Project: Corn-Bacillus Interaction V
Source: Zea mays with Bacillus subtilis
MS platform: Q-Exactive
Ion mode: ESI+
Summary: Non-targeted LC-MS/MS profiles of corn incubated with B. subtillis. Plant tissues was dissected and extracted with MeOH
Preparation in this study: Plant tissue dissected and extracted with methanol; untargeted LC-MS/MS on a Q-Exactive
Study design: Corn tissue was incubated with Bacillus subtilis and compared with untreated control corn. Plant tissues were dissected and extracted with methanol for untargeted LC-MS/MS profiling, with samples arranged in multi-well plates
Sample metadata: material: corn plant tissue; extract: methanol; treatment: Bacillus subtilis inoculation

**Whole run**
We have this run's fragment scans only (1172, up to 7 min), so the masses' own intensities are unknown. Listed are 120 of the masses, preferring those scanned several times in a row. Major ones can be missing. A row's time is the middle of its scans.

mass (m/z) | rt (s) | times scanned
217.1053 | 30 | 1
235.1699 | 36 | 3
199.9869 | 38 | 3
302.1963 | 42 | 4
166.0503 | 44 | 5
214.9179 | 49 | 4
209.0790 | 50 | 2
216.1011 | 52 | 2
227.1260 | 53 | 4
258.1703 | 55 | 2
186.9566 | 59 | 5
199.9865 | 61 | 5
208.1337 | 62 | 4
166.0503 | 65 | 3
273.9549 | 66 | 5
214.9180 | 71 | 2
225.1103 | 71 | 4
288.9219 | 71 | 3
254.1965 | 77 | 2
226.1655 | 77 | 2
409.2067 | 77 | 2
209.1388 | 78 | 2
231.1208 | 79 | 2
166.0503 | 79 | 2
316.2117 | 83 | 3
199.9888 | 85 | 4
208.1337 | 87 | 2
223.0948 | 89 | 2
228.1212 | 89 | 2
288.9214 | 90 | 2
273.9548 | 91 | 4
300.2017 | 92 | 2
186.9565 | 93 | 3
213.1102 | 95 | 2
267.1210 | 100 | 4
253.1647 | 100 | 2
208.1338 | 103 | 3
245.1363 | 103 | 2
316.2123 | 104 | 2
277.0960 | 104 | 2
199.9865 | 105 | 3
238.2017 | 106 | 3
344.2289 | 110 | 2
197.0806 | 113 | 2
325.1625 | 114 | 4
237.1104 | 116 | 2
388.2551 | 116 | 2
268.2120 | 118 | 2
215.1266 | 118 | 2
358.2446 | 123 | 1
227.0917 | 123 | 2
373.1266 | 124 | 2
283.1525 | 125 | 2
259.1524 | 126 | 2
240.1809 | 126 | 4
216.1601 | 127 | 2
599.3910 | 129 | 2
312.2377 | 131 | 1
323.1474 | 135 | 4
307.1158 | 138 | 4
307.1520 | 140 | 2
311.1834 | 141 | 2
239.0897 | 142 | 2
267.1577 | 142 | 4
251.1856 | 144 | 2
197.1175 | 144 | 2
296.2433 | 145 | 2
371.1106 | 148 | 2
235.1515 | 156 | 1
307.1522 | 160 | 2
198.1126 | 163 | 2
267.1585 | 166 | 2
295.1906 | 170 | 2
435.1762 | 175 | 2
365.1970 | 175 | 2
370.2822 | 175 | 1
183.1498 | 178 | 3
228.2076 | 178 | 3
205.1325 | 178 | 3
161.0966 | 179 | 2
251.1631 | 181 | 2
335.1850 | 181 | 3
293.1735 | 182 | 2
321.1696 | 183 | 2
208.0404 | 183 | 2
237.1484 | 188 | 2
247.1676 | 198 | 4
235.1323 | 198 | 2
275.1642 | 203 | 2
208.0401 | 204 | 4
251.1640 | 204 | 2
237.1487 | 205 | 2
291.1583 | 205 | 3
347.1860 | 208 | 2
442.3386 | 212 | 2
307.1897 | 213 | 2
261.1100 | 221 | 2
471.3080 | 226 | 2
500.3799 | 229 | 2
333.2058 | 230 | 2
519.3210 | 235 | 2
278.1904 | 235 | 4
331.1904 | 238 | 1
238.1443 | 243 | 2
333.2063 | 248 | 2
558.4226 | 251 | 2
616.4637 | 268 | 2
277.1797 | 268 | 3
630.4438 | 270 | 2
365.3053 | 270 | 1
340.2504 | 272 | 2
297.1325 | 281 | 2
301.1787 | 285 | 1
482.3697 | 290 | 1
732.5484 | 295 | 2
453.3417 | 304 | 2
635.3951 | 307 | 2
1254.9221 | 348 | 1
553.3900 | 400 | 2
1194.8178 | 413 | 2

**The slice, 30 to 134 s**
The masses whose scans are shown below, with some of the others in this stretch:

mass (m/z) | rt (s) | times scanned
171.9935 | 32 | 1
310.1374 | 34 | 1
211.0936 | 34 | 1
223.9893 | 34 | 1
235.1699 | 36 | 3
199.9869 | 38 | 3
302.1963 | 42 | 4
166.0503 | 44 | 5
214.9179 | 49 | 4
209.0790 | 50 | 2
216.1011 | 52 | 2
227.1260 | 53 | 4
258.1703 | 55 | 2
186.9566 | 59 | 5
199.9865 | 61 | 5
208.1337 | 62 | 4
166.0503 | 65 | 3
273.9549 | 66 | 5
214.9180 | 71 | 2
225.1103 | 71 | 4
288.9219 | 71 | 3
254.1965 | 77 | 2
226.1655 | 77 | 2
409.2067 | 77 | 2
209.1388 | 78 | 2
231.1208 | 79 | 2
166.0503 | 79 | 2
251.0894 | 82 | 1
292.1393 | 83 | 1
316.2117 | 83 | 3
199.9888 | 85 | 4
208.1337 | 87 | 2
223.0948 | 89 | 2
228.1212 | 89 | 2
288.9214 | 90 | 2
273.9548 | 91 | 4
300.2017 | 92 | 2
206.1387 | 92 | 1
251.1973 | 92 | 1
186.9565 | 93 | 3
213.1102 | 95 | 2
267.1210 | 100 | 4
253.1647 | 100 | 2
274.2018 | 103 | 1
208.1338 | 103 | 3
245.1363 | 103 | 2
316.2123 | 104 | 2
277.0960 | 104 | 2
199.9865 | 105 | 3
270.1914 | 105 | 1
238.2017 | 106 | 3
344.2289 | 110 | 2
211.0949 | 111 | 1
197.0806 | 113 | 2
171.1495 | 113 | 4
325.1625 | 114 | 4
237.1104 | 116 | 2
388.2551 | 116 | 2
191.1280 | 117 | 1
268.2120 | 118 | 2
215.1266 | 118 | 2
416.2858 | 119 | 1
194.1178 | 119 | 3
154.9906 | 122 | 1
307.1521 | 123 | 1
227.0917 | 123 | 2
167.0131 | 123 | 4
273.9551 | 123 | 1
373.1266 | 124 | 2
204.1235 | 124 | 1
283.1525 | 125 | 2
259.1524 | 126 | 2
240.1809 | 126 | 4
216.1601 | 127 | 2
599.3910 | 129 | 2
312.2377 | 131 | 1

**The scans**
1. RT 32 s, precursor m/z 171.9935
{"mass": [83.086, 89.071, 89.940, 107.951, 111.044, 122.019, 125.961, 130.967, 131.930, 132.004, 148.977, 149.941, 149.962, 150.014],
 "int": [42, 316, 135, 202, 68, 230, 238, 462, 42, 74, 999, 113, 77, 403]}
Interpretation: Likely inorganic or metal-containing ion.

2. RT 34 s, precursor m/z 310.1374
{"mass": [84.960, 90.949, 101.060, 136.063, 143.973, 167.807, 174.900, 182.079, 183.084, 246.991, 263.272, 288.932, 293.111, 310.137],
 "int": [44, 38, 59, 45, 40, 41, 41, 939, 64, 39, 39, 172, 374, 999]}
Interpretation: Precursor loses NH3 to 293.111. By mass alone: 101.060 C5H9O2+. Ranked ion formulas (unconfirmed): C12H21N3NaO5+, score 0.41.

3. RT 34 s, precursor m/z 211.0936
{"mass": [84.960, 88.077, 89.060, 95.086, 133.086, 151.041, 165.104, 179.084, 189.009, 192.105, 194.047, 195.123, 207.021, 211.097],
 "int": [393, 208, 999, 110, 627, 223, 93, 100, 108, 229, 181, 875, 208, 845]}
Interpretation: By mass alone: 133.086 C6H13O3+, 95.086 C7H11+, 89.060 C4H9O2+.

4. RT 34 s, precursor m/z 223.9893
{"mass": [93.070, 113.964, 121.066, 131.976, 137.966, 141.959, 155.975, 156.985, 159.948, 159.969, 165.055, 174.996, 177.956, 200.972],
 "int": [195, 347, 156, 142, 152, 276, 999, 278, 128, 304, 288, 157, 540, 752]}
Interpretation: Likely inorganic or metal-containing ion.

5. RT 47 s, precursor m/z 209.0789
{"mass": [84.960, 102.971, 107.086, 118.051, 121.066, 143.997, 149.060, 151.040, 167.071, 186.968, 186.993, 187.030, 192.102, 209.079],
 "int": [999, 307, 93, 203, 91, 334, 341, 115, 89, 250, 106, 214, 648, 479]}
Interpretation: By mass alone: 107.086 C8H11+.

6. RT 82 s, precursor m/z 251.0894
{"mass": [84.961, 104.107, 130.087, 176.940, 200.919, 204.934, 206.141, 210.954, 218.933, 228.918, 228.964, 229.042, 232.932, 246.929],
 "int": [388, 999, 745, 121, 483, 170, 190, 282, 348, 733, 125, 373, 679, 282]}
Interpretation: Tentative composition C11H16NaO5+. Another ion of the same compound would help confirm this. Some main peaks are unassigned, so the spectrum may be mixed.

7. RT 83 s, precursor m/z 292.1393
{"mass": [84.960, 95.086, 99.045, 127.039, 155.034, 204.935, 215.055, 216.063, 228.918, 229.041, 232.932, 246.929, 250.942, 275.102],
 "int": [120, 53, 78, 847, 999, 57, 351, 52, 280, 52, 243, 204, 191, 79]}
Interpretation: Ion C12H22NO7+, likely [M+NH4]+ of C12H18O7; structure open. A better scan would help confirm this.
Assigned peaks:
m/z 95.086 C7H11+ (loss of C5H11NO7)
m/z 99.045 C5H7O2+ (loss of C7H15NO5)
m/z 127.039 C6H7O3+ (loss of C6H15NO4)
m/z 155.034 C7H7O4+
m/z 215.055 C9H11O6+

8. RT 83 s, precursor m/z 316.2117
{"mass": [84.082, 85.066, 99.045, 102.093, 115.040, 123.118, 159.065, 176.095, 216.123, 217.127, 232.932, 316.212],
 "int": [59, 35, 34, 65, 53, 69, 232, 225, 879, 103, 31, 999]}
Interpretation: Tentative composition C16H30NO5+. A better scan would help confirm this.
Assigned peaks:
m/z 84.082 C5H10N+
m/z 123.118 C9H15+ (loss of C7H15NO5)
m/z 159.065 C7H11O4+ (loss of C9H19NO)
m/z 216.123 C10H18NO4+ (loss of C6H12O)
m/z 316.212 C16H30NO5+ (precursor)

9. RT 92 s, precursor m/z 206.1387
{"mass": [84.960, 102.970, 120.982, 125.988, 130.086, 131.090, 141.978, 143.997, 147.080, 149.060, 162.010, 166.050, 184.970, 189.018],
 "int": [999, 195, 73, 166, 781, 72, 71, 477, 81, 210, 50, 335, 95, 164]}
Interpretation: Tentative composition C9H20NO4+. This spectrum alone may not be enough to confirm it. Some main peaks are unassigned, so the spectrum may be mixed.

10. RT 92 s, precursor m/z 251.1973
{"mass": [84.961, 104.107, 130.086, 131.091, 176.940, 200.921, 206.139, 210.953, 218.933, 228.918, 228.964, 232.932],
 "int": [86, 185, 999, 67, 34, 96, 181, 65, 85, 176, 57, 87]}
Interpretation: Precursor loses C2H7N to 206.139. By mass alone: 104.107 C5H14NO+. Ranked ion formulas (unconfirmed): C11H27N2O4+, score 0.11.

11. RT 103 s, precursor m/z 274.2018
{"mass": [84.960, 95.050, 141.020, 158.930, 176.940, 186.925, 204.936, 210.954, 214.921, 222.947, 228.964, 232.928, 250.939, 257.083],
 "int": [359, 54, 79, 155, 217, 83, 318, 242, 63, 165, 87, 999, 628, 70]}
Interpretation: Likely inorganic or metal-containing ion.

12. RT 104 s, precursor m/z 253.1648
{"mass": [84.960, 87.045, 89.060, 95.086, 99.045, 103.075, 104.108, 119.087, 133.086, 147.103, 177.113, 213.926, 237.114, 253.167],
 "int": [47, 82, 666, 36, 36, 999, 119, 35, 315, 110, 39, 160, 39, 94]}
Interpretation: Ion C11H25O6+, likely [M+H]+ of C11H24O6; structure open. A better scan would help confirm this.
Assigned peaks:
m/z 87.045 C4H7O2+
m/z 89.060 C4H9O2+ (loss of C7H16O4)
m/z 103.075 C5H11O2+ (loss of C6H14O4)
m/z 133.086 C6H13O3+ (loss of C5H12O3)
m/z 253.167 C11H25O6+ (precursor)

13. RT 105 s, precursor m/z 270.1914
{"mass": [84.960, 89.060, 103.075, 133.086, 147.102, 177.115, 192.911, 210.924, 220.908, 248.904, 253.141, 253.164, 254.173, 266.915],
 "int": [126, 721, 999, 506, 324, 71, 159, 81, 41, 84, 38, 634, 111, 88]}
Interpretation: Elutes with scan 12, and the two masses fit one molecule, C11H24O6, as [M+H]+ there and [M+NH4]+ here. [M+NH4]+ of C11H24O6, probably 2,5,8,11,14-Pentaoxahexadecan-16-ol, COCCOCCOCCOCCOCCO. Likely class: Organooxygen compounds.
Assigned peaks:
m/z 89.060 C4H9O2+
m/z 103.075 C5H11O2+ (piece *CCOCCOC)
m/z 133.086 C6H13O3+
m/z 147.102 C7H15O3+ (piece *CCOCCOCCOC)
m/z 253.164 C11H25O6+ (loss of NH3)
Structure candidates for C11H24O6 [M+NH4]+, most likely first:
2,5,8,11,14-Pentaoxahexadecan-16-ol, COCCOCCOCCOCCOCCO (0.79)
something else (0.21)

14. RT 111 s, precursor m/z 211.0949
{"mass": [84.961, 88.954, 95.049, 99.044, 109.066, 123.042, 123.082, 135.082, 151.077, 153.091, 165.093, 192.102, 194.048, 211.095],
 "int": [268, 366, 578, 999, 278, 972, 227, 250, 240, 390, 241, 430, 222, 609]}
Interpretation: Tentative composition C9H16NaO4+. A better scan would help confirm this.

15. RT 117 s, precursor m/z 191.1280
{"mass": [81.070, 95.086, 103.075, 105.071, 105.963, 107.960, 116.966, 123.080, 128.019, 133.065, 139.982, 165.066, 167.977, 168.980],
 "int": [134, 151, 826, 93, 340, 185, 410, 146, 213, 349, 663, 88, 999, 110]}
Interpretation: Tentative composition C9H19O4+. This spectrum alone may not be enough to confirm it. Some main peaks are unassigned, so the spectrum may be mixed.

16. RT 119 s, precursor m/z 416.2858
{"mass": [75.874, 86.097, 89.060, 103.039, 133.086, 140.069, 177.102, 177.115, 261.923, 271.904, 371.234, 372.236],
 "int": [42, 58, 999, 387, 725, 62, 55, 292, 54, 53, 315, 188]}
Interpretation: Tentative composition C18H42NO9+. Likely class: Organooxygen compounds.
Assigned peaks:
m/z 89.060 C4H9O2+
m/z 103.039 C4H7O3+
m/z 133.086 C6H13O3+
m/z 177.115 C11H15NO+•

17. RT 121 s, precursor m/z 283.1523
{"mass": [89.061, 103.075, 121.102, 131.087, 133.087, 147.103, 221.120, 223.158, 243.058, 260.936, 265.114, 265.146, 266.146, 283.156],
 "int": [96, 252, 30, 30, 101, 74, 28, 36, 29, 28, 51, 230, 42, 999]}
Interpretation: By mass alone: 103.075 C5H11O2+.

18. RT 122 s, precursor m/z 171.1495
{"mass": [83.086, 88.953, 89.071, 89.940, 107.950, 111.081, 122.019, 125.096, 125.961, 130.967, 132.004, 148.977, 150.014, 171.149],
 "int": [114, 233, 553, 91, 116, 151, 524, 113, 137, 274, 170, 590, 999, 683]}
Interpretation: Tentative composition C9H19N2O+. May be an in-source fragment. Some main peaks are unassigned, so the spectrum may be mixed.

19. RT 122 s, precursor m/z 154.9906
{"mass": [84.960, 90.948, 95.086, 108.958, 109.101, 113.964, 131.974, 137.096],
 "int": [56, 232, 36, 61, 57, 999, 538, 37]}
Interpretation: Probably not a sample metabolite as such: iron adduct ion, FeC4H7N2O+.

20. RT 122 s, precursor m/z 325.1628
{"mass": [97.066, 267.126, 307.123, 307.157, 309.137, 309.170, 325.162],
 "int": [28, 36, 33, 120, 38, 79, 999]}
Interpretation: Tentative composition C15H26NaO6+. A better scan would help confirm this.

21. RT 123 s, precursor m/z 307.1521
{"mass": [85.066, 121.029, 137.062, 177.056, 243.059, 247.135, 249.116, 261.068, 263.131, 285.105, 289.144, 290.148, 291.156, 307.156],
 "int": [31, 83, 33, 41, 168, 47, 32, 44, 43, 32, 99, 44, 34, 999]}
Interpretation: No annotation.

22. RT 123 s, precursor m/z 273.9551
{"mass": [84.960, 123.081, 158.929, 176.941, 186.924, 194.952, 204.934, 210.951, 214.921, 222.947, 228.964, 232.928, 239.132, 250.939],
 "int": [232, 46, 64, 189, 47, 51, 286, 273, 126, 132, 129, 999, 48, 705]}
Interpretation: Likely inorganic or metal-containing ion.

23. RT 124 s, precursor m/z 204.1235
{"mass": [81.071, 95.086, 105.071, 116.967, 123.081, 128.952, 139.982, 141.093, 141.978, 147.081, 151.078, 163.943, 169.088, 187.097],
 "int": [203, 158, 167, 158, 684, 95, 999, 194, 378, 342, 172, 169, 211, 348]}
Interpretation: Ion C9H18NO4+, likely [M+NH4]+ of C9H14O4; structure open. Some main peaks are unassigned, so the spectrum may be mixed.

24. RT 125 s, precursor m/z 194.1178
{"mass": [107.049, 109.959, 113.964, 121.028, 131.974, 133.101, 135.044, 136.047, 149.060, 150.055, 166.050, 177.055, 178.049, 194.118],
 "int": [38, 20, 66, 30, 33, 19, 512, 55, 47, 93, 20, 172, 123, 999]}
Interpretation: Ion C11H16NO2+, likely [M+H]+ of C11H15NO2; structure open.
Assigned peaks:
m/z 107.049 C7H7O+ (loss of C4H9NO)
m/z 121.028 C7H5O2+ (loss of C4H11N)
m/z 135.044 C8H7O2+ (loss of C3H9N)
m/z 149.060 C9H9O2+ (loss of C2H7N)
m/z 150.055 C8H8NO2+ (loss of C3H8)
m/z 194.118 C11H16NO2+ (precursor)

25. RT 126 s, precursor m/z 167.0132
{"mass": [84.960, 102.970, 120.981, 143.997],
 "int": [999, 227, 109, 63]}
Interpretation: Likely inorganic or metal-containing ion.

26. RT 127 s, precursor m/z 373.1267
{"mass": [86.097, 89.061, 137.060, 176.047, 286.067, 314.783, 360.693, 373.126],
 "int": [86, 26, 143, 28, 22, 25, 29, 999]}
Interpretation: By mass alone: 89.061 C4H9O2+, 86.097 C5H12N+.

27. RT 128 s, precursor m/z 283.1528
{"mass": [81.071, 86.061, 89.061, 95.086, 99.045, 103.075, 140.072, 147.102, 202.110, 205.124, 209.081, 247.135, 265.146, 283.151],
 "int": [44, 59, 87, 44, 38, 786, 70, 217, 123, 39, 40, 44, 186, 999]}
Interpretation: By mass alone: 147.102 C7H15O3+, 103.075 C5H11O2+, 95.086 C7H11+, 86.061 C4H8NO+, 81.071 C6H9+.

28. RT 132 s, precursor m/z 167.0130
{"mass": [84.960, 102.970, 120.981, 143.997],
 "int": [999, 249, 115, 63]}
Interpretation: Probably not a sample metabolite as such: calcium adduct ion, CaC5H7N2O2+.

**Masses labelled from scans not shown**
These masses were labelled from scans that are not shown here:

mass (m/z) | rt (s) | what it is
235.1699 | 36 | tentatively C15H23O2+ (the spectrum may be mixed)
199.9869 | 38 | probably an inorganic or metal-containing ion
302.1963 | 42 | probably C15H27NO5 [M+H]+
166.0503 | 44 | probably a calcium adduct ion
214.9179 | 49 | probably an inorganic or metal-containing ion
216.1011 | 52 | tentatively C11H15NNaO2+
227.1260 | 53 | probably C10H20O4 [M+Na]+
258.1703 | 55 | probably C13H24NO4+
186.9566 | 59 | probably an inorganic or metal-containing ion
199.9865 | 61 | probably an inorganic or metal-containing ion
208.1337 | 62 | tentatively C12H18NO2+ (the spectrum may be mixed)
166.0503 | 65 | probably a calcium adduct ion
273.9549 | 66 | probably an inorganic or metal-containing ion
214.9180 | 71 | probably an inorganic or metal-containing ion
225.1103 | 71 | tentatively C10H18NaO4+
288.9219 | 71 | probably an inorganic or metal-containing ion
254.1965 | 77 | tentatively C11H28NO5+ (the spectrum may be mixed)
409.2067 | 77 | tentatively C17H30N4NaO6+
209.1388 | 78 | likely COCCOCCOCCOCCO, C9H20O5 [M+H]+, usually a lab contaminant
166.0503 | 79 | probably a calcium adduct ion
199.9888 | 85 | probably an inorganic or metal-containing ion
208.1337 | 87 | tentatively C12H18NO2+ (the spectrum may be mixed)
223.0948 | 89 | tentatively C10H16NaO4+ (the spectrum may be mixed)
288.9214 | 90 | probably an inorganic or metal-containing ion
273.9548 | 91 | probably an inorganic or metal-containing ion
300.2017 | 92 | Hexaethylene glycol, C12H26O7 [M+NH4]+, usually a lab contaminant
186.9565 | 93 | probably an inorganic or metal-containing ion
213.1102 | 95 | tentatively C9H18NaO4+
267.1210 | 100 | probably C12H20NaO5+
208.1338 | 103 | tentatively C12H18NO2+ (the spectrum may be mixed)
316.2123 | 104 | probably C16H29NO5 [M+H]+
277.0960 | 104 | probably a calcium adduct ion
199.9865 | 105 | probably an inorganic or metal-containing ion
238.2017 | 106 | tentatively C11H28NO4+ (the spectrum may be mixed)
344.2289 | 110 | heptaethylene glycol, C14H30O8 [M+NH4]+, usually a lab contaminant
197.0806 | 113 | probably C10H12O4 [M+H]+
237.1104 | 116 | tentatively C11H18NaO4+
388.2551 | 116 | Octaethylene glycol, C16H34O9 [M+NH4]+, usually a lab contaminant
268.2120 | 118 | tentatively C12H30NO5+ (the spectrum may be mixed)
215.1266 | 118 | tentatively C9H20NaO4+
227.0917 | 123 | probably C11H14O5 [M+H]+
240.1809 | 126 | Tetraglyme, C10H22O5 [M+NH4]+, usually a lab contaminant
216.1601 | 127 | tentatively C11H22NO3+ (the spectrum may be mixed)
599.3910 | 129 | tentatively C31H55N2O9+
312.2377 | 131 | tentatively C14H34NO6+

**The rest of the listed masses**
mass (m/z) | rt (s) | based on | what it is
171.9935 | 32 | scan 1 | probably an inorganic or metal-containing ion
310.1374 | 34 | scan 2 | unknown
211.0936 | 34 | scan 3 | unknown
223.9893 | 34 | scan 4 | probably an inorganic or metal-containing ion
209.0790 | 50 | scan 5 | unknown
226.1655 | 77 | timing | probably [M+NH4]+ of the molecule that gives 209.1388 (likely COCCOCCOCCOCCO), usually a lab contaminant
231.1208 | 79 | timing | probably [M+Na]+ of the molecule that gives 209.1388 (likely COCCOCCOCCOCCO), usually a lab contaminant
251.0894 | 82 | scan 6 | tentatively C11H16NaO5+ (the spectrum may be mixed)
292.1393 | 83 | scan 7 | probably C12H18O7 [M+NH4]+
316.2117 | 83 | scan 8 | tentatively C16H30NO5+
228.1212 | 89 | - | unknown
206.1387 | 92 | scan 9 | tentatively C9H20NO4+ (the spectrum may be mixed)
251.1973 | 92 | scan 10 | unknown
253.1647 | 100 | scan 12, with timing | probably [M+H]+ of the molecule that gives 270.1914 (likely 2,5,8,11,14-Pentaoxahexadecan-16-ol), usually a lab contaminant
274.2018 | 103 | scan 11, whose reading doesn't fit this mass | unknown
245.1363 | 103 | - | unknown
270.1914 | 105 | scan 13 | likely 2,5,8,11,14-Pentaoxahexadecan-16-ol, C11H24O6 [M+NH4]+, usually a lab contaminant
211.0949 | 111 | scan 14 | tentatively C9H16NaO4+
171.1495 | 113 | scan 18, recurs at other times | tentatively C9H19N2O+ (the spectrum may be mixed) (perhaps background, or a peak's tail)
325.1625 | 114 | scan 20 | tentatively C15H26NaO6+
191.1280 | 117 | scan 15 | tentatively C9H19O4+ (the spectrum may be mixed)
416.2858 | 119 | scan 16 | tentatively C18H42NO9+
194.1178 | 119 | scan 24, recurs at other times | probably C11H15NO2 [M+H]+ (perhaps background, or a peak's tail)
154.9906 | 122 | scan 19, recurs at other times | probably an iron adduct ion (perhaps background, or a peak's tail)
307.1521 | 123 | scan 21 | unknown
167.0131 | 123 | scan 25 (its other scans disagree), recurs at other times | probably an inorganic or metal-containing ion (perhaps background, or a peak's tail)
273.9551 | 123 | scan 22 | probably an inorganic or metal-containing ion
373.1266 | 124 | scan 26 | unknown
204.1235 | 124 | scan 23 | probably C9H14O4 [M+NH4]+ (the spectrum may be mixed)
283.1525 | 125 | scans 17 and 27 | unknown
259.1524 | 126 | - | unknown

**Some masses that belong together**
- At 78 s, 3 masses probably come from one molecule, likely COCCOCCOCCOCCO (C9H20O5), usually a lab contaminant: 209.1388 [M+H]+, 231.1208 [M+Na]+ and 226.1655 [M+NH4]+.
- At 105 s, 2 masses probably come from one molecule, likely 2,5,8,11,14-Pentaoxahexadecan-16-ol (C11H24O6), usually a lab contaminant: 270.1914 [M+NH4]+ and 253.1647 [M+H]+.